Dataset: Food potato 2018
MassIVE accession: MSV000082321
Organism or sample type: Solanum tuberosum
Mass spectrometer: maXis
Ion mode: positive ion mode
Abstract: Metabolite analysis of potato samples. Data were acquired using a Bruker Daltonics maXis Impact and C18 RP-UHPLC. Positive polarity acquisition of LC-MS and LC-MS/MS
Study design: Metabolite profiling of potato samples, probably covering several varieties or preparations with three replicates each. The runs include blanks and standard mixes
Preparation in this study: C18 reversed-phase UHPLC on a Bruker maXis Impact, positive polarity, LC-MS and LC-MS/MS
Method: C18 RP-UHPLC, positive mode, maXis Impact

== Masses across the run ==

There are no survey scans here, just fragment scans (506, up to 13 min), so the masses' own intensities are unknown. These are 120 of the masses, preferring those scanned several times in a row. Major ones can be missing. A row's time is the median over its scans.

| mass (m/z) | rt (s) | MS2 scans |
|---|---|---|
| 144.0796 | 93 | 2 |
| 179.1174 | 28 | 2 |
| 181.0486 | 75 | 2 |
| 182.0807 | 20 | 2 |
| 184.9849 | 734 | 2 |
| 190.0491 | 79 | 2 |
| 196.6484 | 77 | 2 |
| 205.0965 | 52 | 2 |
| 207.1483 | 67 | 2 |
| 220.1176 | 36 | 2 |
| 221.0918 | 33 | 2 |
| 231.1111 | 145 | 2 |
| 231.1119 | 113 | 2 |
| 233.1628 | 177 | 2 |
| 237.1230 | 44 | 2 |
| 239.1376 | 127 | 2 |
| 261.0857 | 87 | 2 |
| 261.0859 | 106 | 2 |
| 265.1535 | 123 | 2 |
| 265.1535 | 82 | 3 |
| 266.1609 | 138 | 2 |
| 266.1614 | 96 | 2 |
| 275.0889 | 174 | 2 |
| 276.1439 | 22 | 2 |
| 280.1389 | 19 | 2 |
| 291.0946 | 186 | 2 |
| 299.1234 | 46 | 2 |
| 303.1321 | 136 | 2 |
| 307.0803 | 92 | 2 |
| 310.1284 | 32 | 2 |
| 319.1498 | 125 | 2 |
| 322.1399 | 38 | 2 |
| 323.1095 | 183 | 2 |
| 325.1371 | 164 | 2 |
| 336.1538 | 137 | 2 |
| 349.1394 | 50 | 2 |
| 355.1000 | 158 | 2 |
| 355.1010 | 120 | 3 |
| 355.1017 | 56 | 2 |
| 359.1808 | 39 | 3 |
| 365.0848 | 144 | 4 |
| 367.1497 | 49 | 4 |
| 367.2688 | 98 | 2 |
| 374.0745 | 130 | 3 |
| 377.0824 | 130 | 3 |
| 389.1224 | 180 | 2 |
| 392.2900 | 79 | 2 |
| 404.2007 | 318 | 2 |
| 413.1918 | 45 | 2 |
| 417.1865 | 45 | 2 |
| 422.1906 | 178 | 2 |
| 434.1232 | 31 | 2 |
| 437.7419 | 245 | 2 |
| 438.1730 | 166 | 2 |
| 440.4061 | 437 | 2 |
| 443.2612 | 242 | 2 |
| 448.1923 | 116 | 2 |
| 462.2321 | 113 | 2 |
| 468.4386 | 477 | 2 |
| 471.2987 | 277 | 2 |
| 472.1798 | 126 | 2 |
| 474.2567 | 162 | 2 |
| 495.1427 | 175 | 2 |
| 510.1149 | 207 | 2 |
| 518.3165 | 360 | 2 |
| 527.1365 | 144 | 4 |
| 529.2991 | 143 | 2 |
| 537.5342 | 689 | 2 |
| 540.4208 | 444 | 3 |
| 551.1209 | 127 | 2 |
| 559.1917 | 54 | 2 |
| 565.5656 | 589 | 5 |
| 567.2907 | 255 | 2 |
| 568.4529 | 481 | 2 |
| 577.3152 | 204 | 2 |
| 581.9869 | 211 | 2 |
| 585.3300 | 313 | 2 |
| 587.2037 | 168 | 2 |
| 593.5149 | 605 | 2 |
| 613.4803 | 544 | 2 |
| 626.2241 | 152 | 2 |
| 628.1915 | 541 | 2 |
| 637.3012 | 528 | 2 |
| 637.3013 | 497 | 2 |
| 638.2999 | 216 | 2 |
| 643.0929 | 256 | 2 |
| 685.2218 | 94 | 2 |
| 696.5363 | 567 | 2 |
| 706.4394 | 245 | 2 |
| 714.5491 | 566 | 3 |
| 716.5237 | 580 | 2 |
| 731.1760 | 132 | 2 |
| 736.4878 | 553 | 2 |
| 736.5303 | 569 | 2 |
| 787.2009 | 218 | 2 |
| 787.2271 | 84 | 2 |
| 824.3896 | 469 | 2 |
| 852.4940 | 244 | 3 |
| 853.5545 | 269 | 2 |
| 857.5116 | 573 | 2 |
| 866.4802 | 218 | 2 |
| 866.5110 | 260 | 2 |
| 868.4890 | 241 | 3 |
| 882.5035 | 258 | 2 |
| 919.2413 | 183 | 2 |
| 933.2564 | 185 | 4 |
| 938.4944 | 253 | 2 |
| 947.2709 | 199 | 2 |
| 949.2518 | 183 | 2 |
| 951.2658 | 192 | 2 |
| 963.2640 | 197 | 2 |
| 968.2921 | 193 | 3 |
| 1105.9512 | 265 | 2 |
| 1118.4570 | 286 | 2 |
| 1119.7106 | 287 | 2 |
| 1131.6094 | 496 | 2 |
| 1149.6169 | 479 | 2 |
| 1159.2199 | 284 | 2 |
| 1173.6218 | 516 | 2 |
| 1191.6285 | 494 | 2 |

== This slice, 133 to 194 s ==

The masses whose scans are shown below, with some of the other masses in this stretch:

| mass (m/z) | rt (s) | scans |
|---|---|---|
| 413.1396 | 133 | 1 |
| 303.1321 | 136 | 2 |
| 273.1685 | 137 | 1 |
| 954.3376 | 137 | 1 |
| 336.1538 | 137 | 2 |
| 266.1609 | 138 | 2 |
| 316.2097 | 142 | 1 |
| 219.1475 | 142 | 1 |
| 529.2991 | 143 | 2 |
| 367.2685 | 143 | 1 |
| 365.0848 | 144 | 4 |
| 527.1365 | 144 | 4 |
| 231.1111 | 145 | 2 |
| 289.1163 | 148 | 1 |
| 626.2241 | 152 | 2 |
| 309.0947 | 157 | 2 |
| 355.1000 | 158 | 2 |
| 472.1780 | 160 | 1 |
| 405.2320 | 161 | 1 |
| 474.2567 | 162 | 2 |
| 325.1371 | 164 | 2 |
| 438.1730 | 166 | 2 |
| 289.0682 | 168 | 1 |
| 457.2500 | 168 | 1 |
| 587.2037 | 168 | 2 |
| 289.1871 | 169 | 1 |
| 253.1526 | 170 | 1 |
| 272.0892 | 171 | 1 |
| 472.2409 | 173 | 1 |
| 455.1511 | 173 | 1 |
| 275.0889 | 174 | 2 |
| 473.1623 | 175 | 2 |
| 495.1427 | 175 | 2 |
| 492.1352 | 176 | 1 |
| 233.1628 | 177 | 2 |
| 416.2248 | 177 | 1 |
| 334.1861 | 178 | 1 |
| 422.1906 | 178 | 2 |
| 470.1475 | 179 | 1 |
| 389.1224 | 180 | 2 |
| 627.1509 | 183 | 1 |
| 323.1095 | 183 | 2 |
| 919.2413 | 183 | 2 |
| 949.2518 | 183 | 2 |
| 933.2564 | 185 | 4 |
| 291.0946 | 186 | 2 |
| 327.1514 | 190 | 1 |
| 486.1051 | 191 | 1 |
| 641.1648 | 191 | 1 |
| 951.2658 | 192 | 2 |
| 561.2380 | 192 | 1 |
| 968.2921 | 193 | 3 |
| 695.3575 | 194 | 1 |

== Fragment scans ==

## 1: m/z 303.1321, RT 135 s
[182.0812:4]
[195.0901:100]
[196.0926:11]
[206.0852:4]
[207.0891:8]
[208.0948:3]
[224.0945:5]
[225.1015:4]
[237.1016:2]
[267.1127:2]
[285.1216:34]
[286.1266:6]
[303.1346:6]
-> Tentatively Aspergillspin B, OCC(O)C(O)CC(O)c1nccc2c1[nH]c1ccccc12 (C16H18N2O4, [M+H]+). Estimated probability 0.63.
Possible structures for C16H18N2O4 [M+H]+ (probability):
Aspergillspin B, OCC(O)C(O)CC(O)c1nccc2c1[nH]c1ccccc12 0.63
other 0.37
Peak formulas, by exact mass:
195.0901 = C13H11N2+
207.0891 = C14H11N2+
225.1015 = C14H13N2O+ loss of C2H6O3
285.1216 = C16H17N2O3+ loss of H2O
303.1346 = C16H19N2O4+ (precursor)

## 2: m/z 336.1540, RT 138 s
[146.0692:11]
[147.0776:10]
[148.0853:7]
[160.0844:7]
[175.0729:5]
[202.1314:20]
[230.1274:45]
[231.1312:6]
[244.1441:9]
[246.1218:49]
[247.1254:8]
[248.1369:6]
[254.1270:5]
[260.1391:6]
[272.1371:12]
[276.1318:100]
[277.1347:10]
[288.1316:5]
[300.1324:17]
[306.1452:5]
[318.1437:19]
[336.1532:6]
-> Neutral losses: H2O to 318.1437, 2 H2O to 300.1324, C2H4O2 to 276.1318, CH2O2 + H2O to 272.1371. Candidate ion formulas, none certain: C16H22N3O5+, score 0.85. Top candidate: [M+H]+ of C16H21N3O5. If C16H22N3O5+: fragments: 318.1437 C16H20N3O4+, 300.1324 C16H18N3O3+, 288.1316 C15H18N3O3+, 276.1318 C14H18N3O3+, 272.1371 C15H18N3O2+, 254.1270 C15H16N3O+, 248.1369 C13H18N3O2+, 246.1218 C13H16N3O2+, 244.1441 C14H18N3O+, 230.1274 C13H16N3O+, 202.1314 C12H16N3+, 160.0844 C9H10N3+, 148.0853 C8H10N3+, 146.0692 C8H8N3+. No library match.

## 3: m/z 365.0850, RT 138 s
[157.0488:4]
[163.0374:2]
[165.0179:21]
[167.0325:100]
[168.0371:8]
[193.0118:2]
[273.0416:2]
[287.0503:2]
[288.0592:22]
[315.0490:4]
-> Ion formula probably C17H17O9+. Estimated probability 0.67.
Peak formulas, by exact mass:
165.0179 = C8H5O4+
167.0325 = C8H7O4+
315.0490 = C16H11O7+

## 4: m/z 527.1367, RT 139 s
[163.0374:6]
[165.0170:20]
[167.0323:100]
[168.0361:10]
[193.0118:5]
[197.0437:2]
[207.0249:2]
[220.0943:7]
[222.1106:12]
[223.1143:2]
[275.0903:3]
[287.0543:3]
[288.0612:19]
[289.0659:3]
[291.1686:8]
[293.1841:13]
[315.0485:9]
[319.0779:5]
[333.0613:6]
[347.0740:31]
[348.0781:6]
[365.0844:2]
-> Ion C23H27O14+, likely [M+H]+ of C23H26O14; structure open. Estimated probability 0.88.
Peak formulas, by exact mass:
163.0374 = C9H7O3+
165.0170 = C8H5O4+
167.0323 = C8H7O4+
193.0118 = C9H5O5+
315.0485 = C16H11O7+
319.0779 = C16H15O7+
333.0613 = C9H17O13+
347.0740 = C17H15O8+

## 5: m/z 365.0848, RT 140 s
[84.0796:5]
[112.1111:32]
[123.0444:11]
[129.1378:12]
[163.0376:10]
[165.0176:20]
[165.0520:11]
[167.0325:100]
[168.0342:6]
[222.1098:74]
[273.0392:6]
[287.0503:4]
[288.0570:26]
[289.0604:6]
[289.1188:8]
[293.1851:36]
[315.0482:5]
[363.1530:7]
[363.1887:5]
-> Ion formula probably C17H17O9+. A better scan would help confirm this. Some main peaks are unassigned, so the spectrum may be mixed.

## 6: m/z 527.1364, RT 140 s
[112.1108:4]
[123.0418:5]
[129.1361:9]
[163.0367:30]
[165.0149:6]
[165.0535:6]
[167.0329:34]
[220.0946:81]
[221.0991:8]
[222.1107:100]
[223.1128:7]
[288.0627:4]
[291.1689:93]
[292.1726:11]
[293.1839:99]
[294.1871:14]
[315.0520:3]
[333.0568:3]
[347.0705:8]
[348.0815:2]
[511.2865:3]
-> Ion formula probably C23H27O14+. A better scan would help confirm this.

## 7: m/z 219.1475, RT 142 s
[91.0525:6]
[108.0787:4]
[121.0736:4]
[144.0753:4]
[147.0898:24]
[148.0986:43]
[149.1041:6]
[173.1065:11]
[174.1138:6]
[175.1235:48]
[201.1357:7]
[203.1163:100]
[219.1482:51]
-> Ion formula probably C13H19N2O+. Estimated probability 0.81.
Peak formulas, by exact mass:
91.0525 = C7H7+
147.0898 = C9H11N2+ loss of C4H8O
173.1065 = C11H13N2+ loss of C2H6O
201.1357 = C13H17N2+ loss of H2O
203.1163 = C12H15N2O+ loss of CH4
219.1482 = C13H19N2O+ (precursor)

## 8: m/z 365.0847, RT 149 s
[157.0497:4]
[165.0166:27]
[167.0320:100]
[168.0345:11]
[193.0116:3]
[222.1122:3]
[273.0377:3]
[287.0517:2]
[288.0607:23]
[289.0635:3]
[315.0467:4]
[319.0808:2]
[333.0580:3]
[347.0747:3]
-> Ion formula probably C17H17O9+. Estimated probability 0.67.
Peak formulas, by exact mass:
165.0166 = C8H5O4+
167.0320 = C8H7O4+
315.0467 = C16H11O7+

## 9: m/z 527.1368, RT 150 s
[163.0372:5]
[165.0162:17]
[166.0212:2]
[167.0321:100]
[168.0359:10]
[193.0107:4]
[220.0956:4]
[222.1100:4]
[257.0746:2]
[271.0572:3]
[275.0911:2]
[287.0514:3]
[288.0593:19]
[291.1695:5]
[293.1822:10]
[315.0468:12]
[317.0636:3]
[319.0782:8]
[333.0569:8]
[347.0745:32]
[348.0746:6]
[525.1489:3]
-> Ion C23H27O14+, likely [M+H]+ of C23H26O14; structure open. Estimated probability 0.88.
Peak formulas, by exact mass:
163.0372 = C9H7O3+
165.0162 = C8H5O4+
167.0321 = C8H7O4+
315.0468 = C16H11O7+
319.0782 = C16H15O7+
333.0569 = C16H13O8+
347.0745 = C17H15O8+

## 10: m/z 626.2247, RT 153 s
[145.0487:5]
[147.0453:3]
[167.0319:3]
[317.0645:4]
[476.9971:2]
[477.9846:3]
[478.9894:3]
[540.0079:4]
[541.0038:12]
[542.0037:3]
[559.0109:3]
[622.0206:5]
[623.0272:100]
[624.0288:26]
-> Ion formula probably C25H40NO17+. Some main peaks are unassigned, so the spectrum may be mixed.

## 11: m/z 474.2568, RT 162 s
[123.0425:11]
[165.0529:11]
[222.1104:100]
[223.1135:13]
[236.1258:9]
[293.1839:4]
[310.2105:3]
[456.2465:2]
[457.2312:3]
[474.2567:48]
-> Likely Di-dihydrocaffeoyl spermidine, O=C(CCc1ccc(O)c(O)c1)NCCCCNCCCNC(=O)CCc1ccc(O)c(O)c1 (C25H35N3O6, [M+H]+). Estimated probability 0.81. Likely class: Phenols.
Possible structures for C25H35N3O6 [M+H]+ (probability):
Di-dihydrocaffeoyl spermidine, O=C(CCc1ccc(O)c(O)c1)NCCCCNCCCNC(=O)CCc1ccc(O)c(O)c1 0.81
NCCCCN(CCCNC(=O)CCc1ccc(O)c(O)c1)C(=O)CCc1ccc(O)c(O)c1 0.06
NCCCNCCCCN(C(=O)CCc1ccc(O)c(O)c1)C(=O)CCc1ccc(O)c(O)c1 0.03
NCCCN(CCCCNC(=O)CCc1ccc(O)c(O)c1)C(=O)CCc1ccc(O)c(O)c1 0.03
other 0.07
Peak formulas, by exact mass:
123.0425 = C7H7O2+
165.0529 = C9H9O3+
222.1104 = C12H16NO3+
236.1258 = C13H18NO3+
293.1839 = C16H25N2O3+
474.2567 = C25H36N3O6+ (precursor)

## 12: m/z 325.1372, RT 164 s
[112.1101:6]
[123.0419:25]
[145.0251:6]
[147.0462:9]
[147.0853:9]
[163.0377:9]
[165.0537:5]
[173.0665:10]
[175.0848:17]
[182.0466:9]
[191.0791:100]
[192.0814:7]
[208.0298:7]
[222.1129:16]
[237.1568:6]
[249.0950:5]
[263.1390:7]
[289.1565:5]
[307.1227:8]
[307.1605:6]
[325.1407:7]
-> Ion formula probably C15H21N2O6+. Estimated probability 0.70.
Possible structures for C15H20N2O6 [M+H]+ (probability):
Quinoxalinedione + 2Methyl +, Cc1cc2[nH]c(=O)c(=O)n(CC(O)C(O)C(O)CO)c2cc1C 0.11
other 0.89
Peak formulas, by exact mass:
112.1101 = C7H14N+
123.0419 = C7H7O2+
163.0377 = C9H7O3+
165.0537 = C9H9O3+
175.0848 = C10H11N2O+
191.0791 = C10H11N2O2+
237.1568 = C13H21N2O2+ loss of C2O4
263.1390 = C14H19N2O3+ loss of CH2O3
325.1407 = C15H21N2O6+ (precursor)

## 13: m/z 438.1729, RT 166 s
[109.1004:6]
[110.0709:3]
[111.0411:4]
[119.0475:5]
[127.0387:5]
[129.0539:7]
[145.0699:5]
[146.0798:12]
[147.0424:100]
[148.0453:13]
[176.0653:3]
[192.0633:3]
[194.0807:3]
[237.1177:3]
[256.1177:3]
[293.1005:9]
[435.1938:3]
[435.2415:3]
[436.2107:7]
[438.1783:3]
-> Ion formula probably C21H28NO9+. Estimated probability 0.79.
Peak formulas, by exact mass:
109.1004 = C8H13+
119.0475 = C8H7O+
127.0387 = C6H7O3+
129.0539 = C6H9O3+
146.0798 = C6H12NO3+
147.0424 = C9H7O2+
293.1005 = C15H17O6+

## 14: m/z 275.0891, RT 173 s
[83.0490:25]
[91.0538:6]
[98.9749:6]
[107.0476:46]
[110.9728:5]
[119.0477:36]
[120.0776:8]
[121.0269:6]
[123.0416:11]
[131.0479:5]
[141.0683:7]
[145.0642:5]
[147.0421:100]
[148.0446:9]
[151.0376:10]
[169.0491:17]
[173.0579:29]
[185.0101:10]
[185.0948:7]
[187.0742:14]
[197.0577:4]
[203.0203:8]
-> Composition C15H15O5+; not identified further. Estimated probability 0.99.
Peak formulas, by exact mass:
83.0490 = C5H7O+
91.0538 = C7H7+
107.0476 = C7H7O+
119.0477 = C8H7O+
121.0269 = C7H5O2+
131.0479 = C9H7O+
141.0683 = C11H9+
145.0642 = C10H9O+
147.0421 = C9H7O2+
151.0376 = C8H7O3+
169.0491 = C8H9O4+
173.0579 = C11H9O2+
185.0948 = C13H13O+ loss of C2H2O4
187.0742 = C12H11O2+ loss of C3H4O3
197.0577 = C13H9O2+ loss of C2H6O3

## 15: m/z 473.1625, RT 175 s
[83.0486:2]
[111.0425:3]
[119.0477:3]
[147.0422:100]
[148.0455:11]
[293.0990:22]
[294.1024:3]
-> Ion C21H29O12+, likely [M+H]+ of C21H28O12; structure open. Estimated probability 0.94.
Possible structures for C21H28O12 [M+H]+ (probability):
CC1OC(OCC2OC(O)C(O)C(O)C2O)C(O)C(O)C1OC(=O)C=Cc1ccc(O)cc1 (in silico) 0.10
CC1OC(OCC2OC(O)C(O)C(O)C2O)C(OC(=O)C=Cc2ccc(O)cc2)C(O)C1O (in silico) 0.05
other 0.85
Peak formulas, by exact mass:
147.0422 = C9H7O2+
293.0990 = C15H17O6+

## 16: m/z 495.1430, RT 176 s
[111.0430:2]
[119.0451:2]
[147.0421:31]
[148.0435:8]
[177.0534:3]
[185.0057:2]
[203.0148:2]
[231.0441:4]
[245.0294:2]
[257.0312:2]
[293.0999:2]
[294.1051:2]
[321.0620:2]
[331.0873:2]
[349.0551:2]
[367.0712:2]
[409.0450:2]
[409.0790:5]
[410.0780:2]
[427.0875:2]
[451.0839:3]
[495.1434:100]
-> Appears at about the same time as scan 15, and the two masses fit one molecule, C21H28O12, as [M+H]+ there and [M+Na]+ here. So this ion is probably C21H28NaO12+.
Peak formulas, by exact mass:
111.0430 = C6H7O2+
119.0451 = C6H8NaO+
147.0421 = C9H7O2+
177.0534 = C10H9O3+
203.0148 = C5H8NaO7+
293.0999 = C15H17O6+
331.0873 = C10H19O12+
451.0839 = C18H20NaO12+ loss of C3H8
495.1434 = C21H28NaO12+ (precursor)

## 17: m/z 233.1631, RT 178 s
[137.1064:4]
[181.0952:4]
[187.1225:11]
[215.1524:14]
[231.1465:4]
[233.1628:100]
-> Ion C14H21N2O+, likely [M+H]+ of C14H20N2O; structure open. Estimated probability 0.87.
Possible structures for C14H21N2O [M]+ (probability):
Cc1[nH]c2ccc([N+](C)(C)C)cc2c1CCO 0.13
other 0.87
Peak formulas, by exact mass:
137.1064 = C8H13N2+ loss of C6H8O
187.1225 = C12H15N2+ loss of C2H6O
215.1524 = C14H19N2+ loss of H2O
233.1628 = C14H21N2O+ (precursor)

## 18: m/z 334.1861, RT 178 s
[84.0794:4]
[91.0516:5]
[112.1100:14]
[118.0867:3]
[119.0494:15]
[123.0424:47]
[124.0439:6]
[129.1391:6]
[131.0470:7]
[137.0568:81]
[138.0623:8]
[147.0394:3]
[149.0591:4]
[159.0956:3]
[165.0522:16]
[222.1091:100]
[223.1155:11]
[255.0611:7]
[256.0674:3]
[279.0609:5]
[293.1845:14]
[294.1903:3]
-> Low-mass fragments fit 112.1100 C7H14N+. Formula: undetermined. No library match.

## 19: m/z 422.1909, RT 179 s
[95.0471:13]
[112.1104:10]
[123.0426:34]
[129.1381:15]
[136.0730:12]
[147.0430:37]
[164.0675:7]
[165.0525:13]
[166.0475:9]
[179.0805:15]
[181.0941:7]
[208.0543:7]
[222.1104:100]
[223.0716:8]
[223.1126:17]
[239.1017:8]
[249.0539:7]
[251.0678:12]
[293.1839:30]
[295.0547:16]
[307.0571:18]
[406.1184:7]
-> Low-mass fragments fit 129.1381 C7H17N2+, 112.1104 C7H14N+. Formula: undetermined. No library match.

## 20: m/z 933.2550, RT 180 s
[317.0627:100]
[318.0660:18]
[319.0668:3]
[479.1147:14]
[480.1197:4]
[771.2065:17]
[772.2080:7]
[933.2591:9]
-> Likely Petunidin-3-coumaroyl rutinoside-5-glucoside, COc1cc(-c2[o+]c3cc(O)cc(OC4OC(CO)C(O)C(O)C4O)c3cc2OC2OC(COC3OC(C)C(OC(=O)C=Cc4ccc(O)cc4)C(O)C3O)C(O)C(O)C2O)cc(O)c1O or a close isomer (C43H49O23, [M]+). Estimated probability 0.77.
Peak formulas, by exact mass:
317.0627 = C16H13O7+
479.1147 = C22H23O12+
771.2065 = C37H39O18+
933.2591 = C43H49O23+ (precursor)

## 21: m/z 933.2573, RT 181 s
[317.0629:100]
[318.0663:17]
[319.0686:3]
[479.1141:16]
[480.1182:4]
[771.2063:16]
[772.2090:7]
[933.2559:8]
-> Petunidin-3-coumaroyl rutinoside-5-glucoside, C43H49O23, [M]+, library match (level 2). SMILES OC1C(O)C(CO)OC(Oc2cc(O)cc3[o+]c(-c4cc(O)c(O)c(OC)c4)c(OC4OC(COC5OC(C)C(OC(=O)C=Cc6ccc(O)cc6)C(O)C5O)C(O)C(O)C4O)cc23)C1O A positional isomer or stereoisomer could give the same spectrum.
Peak formulas, by exact mass:
317.0629 = C16H13O7+
479.1141 = C22H23O12+
933.2559 = C43H49O23+ (precursor)

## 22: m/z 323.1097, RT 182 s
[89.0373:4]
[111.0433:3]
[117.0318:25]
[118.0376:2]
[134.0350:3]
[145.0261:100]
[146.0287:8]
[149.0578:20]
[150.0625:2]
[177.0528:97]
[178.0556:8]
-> [M+H-H2O]+ of C16H20O8; a weak lead is COc1cc(C=CC(=O)OC2C(C)OC(O)C(O)C2O)ccc1O or something close to it. A better scan would help confirm this. Estimated probability 0.51.
Possible structures for C16H20O8 [M+H-H2O]+ (probability):
COc1cc(C=CC(=O)OC2C(C)OC(O)C(O)C2O)ccc1O 0.36
COc1cc(C=CC(=O)OC2C(O)C(C)OC(O)C2O)ccc1O 0.06
COc1cc(C=CC(=O)OC2C(O)OC(C)C(O)C2O)ccc1O 0.05
other 0.53
Peak formulas, by exact mass:
89.0373 = C7H5+
117.0318 = C8H5O+
145.0261 = C9H5O2+
149.0578 = C9H9O2+
177.0528 = C10H9O3+

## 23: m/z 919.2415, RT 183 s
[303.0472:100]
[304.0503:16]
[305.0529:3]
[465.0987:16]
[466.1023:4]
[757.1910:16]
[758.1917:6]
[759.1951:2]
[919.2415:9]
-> [M]+ of C42H47O23; a weak lead is Delphinidin-3-coumaroyl rutinoside-5-glucoside, CC1OC(OCC2OC(Oc3cc4c(OC5OC(CO)C(O)C(O)C5O)cc(O)cc4[o+]c3-c3cc(O)c(O)c(O)c3)C(O)C(O)C2O)C(O)C(O)C1OC(=O)C=Cc1ccc(O)cc1 or something close to it. Estimated probability 0.54.
Peak formulas, by exact mass:
303.0472 = C15H11O7+
465.0987 = C21H21O12+
757.1910 = C36H37O18+
919.2415 = C42H47O23+ (precursor)

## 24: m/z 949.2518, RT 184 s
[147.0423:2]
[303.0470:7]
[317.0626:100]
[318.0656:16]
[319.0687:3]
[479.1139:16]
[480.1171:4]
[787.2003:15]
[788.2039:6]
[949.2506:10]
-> [M]+ of C43H49O24; a weak lead is COc1cc(-c2[o+]c3cc(O)cc(OC4OC(CO)C(O)C(O)C4O)c3cc2OC2OC(COC3OC(C)C(OC(=O)C=Cc4ccc(O)c(O)c4)C(O)C3O)C(O)C(O)C2O)cc(O)c1O or something close to it. Estimated probability 0.53.
Possible structures for C43H49O24 [M]+ (probability):
COc1cc(-c2[o+]c3cc(O)cc(OC4OC(CO)C(O)C(O)C4O)c3cc2OC2OC(COC3OC(C)C(OC(=O)C=Cc4ccc(O)c(O)c4)C(O)C3O)C(O)C(O)C2O)cc(O)c1O 0.38
COc1cc(-c2[o+]c3cc(O)cc(OC4OC(CO)C(O)C(O)C4O)c3cc2OC2OC(COC3OC(C)C(O)C(O)C3O)C(O)C(OC(=O)C=Cc3ccc(O)c(O)c3)C2O)cc(O)c1O 0.06
other 0.56
Peak formulas, by exact mass:
303.0470 = C15H11O7+
317.0626 = C16H13O7+
479.1139 = C22H23O12+
787.2003 = C37H39O19+
949.2506 = C43H49O24+ (precursor)

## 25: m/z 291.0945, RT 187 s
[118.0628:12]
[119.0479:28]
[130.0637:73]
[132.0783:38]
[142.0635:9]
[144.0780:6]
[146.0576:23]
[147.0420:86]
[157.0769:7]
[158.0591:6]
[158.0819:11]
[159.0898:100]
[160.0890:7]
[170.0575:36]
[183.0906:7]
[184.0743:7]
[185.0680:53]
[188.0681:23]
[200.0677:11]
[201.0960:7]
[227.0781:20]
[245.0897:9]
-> Likely Malonyltryptophan, O=C(O)CC(=O)NC(Cc1c[nH]c2ccccc12)C(=O)O or a close isomer (C14H14N2O5, [M+H]+). Estimated probability 0.72.
Possible structures for C14H14N2O5 [M+H]+ (probability):
Malonyltryptophan, O=C(O)CC(=O)NC(Cc1c[nH]c2ccccc12)C(=O)O 0.24
other 0.76
Peak formulas, by exact mass:
119.0479 = C8H7O+
130.0637 = C9H8N+
142.0635 = C10H8N+
147.0420 = C9H7O2+
158.0591 = C10H8NO+
159.0898 = C10H11N2+
170.0575 = C11H8NO+
183.0906 = C12H11N2+
185.0680 = C11H9N2O+
188.0681 = C11H10NO2+
200.0677 = C12H10NO2+ loss of C2H5NO3
227.0781 = C13H11N2O2+ loss of CH2O2 + H2O
245.0897 = C13H13N2O3+ loss of CH2O2

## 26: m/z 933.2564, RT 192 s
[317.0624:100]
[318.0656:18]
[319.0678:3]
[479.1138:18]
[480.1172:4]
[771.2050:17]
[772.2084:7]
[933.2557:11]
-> Likely Petunidin-3-coumaroyl rutinoside-5-glucoside, COc1cc(-c2[o+]c3cc(O)cc(OC4OC(CO)C(O)C(O)C4O)c3cc2OC2OC(COC3OC(C)C(OC(=O)C=Cc4ccc(O)cc4)C(O)C3O)C(O)C(O)C2O)cc(O)c1O or a close isomer (C43H49O23, [M]+). Estimated probability 0.77. Likely class: Flavonoids.
Peak formulas, by exact mass:
317.0624 = C16H13O7+
479.1138 = C22H23O12+
771.2050 = C37H39O18+
933.2557 = C43H49O23+ (precursor)

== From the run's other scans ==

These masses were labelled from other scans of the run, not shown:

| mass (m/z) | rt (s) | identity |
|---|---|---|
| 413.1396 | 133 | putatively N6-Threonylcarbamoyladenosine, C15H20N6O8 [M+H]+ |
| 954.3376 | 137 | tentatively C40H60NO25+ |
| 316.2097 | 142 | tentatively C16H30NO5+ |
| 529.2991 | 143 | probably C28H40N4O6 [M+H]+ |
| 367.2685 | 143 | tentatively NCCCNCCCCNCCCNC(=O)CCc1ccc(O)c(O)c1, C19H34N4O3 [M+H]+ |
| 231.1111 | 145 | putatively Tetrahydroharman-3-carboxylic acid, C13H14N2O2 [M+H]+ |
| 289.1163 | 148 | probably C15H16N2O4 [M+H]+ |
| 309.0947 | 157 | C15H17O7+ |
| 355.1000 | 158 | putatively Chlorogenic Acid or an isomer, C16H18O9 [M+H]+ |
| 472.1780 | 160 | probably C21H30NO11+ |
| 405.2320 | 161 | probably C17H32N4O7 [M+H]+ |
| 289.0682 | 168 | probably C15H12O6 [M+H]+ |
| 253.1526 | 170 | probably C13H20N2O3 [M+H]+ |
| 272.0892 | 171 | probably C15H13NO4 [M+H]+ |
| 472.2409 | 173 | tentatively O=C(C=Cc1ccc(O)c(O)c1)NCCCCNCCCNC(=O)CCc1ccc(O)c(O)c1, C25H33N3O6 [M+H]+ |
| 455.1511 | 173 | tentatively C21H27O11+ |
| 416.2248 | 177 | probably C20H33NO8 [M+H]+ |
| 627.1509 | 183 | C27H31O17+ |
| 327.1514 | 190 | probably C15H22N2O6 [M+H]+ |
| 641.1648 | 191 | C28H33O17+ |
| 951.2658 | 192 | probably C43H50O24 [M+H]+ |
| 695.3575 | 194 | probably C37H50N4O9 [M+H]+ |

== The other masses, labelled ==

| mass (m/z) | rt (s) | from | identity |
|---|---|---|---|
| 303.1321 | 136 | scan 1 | tentatively Aspergillspin B, C16H18N2O4 [M+H]+ |
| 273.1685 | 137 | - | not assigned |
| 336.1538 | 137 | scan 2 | not assigned |
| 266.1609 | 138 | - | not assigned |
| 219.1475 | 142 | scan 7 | tentatively C13H19N2O+ |
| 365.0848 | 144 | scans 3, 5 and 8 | tentatively C17H17O9+ |
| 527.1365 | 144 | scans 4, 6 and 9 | probably C23H26O14 [M+H]+ |
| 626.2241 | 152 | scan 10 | tentatively C25H40NO17+ (the spectrum may be mixed) |
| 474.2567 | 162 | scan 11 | likely Di-dihydrocaffeoyl spermidine, C25H35N3O6 [M+H]+ |
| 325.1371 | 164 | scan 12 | tentatively C15H21N2O6+ |
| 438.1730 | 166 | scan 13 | tentatively C21H28NO9+ |
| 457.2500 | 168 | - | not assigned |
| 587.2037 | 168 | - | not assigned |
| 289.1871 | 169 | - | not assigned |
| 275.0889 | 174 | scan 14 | C15H15O5+ |
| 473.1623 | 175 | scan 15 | probably C21H28O12 [M+H]+ |
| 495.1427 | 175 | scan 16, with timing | probably [M+Na]+ of the molecule that gives 473.1623 (C21H28O12) |
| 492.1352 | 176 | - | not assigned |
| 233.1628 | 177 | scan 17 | probably C14H20N2O [M+H]+ |
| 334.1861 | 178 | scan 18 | not assigned |
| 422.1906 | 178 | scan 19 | not assigned |
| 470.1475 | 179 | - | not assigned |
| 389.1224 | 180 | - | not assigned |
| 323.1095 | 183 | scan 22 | tentatively COc1cc(C=CC(=O)OC2C(C)OC(O)C(O)C2O)ccc1O or an isomer, C16H20O8 [M+H-H2O]+ |
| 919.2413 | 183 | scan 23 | tentatively Delphinidin-3-coumaroyl rutinoside-5-glucoside or an isomer, C42H47O23 [M]+ |
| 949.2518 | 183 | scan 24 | tentatively COc1cc(-c2[o+]c3cc(O)cc(OC4OC(CO)C(O)C(O)C4O)c3cc2OC2OC(COC3OC(C)C(OC(=O)C=Cc4ccc(O)c(O)c4)C(O)C3O)C(O)C(O)C2O)cc(O)c1O or an isomer, C43H49O24 [M]+ |
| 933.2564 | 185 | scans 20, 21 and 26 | likely Petunidin-3-coumaroyl rutinoside-5-glucoside or an isomer, C43H49O23 [M]+ |
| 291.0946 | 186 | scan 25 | likely Malonyltryptophan or an isomer, C14H14N2O5 [M+H]+ |
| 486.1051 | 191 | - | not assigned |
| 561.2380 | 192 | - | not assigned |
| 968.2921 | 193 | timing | probably [M+NH4]+ of the molecule that gives 951.2658 (C43H50O24) |

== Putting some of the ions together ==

- At 175 s, 2 masses probably come from one molecule, C21H28O12: 473.1623 [M+H]+ and 495.1427 [M+Na]+.
- At 192 s, 2 masses probably come from one molecule, C43H50O24: 951.2658 [M+H]+ and 968.2921 [M+NH4]+.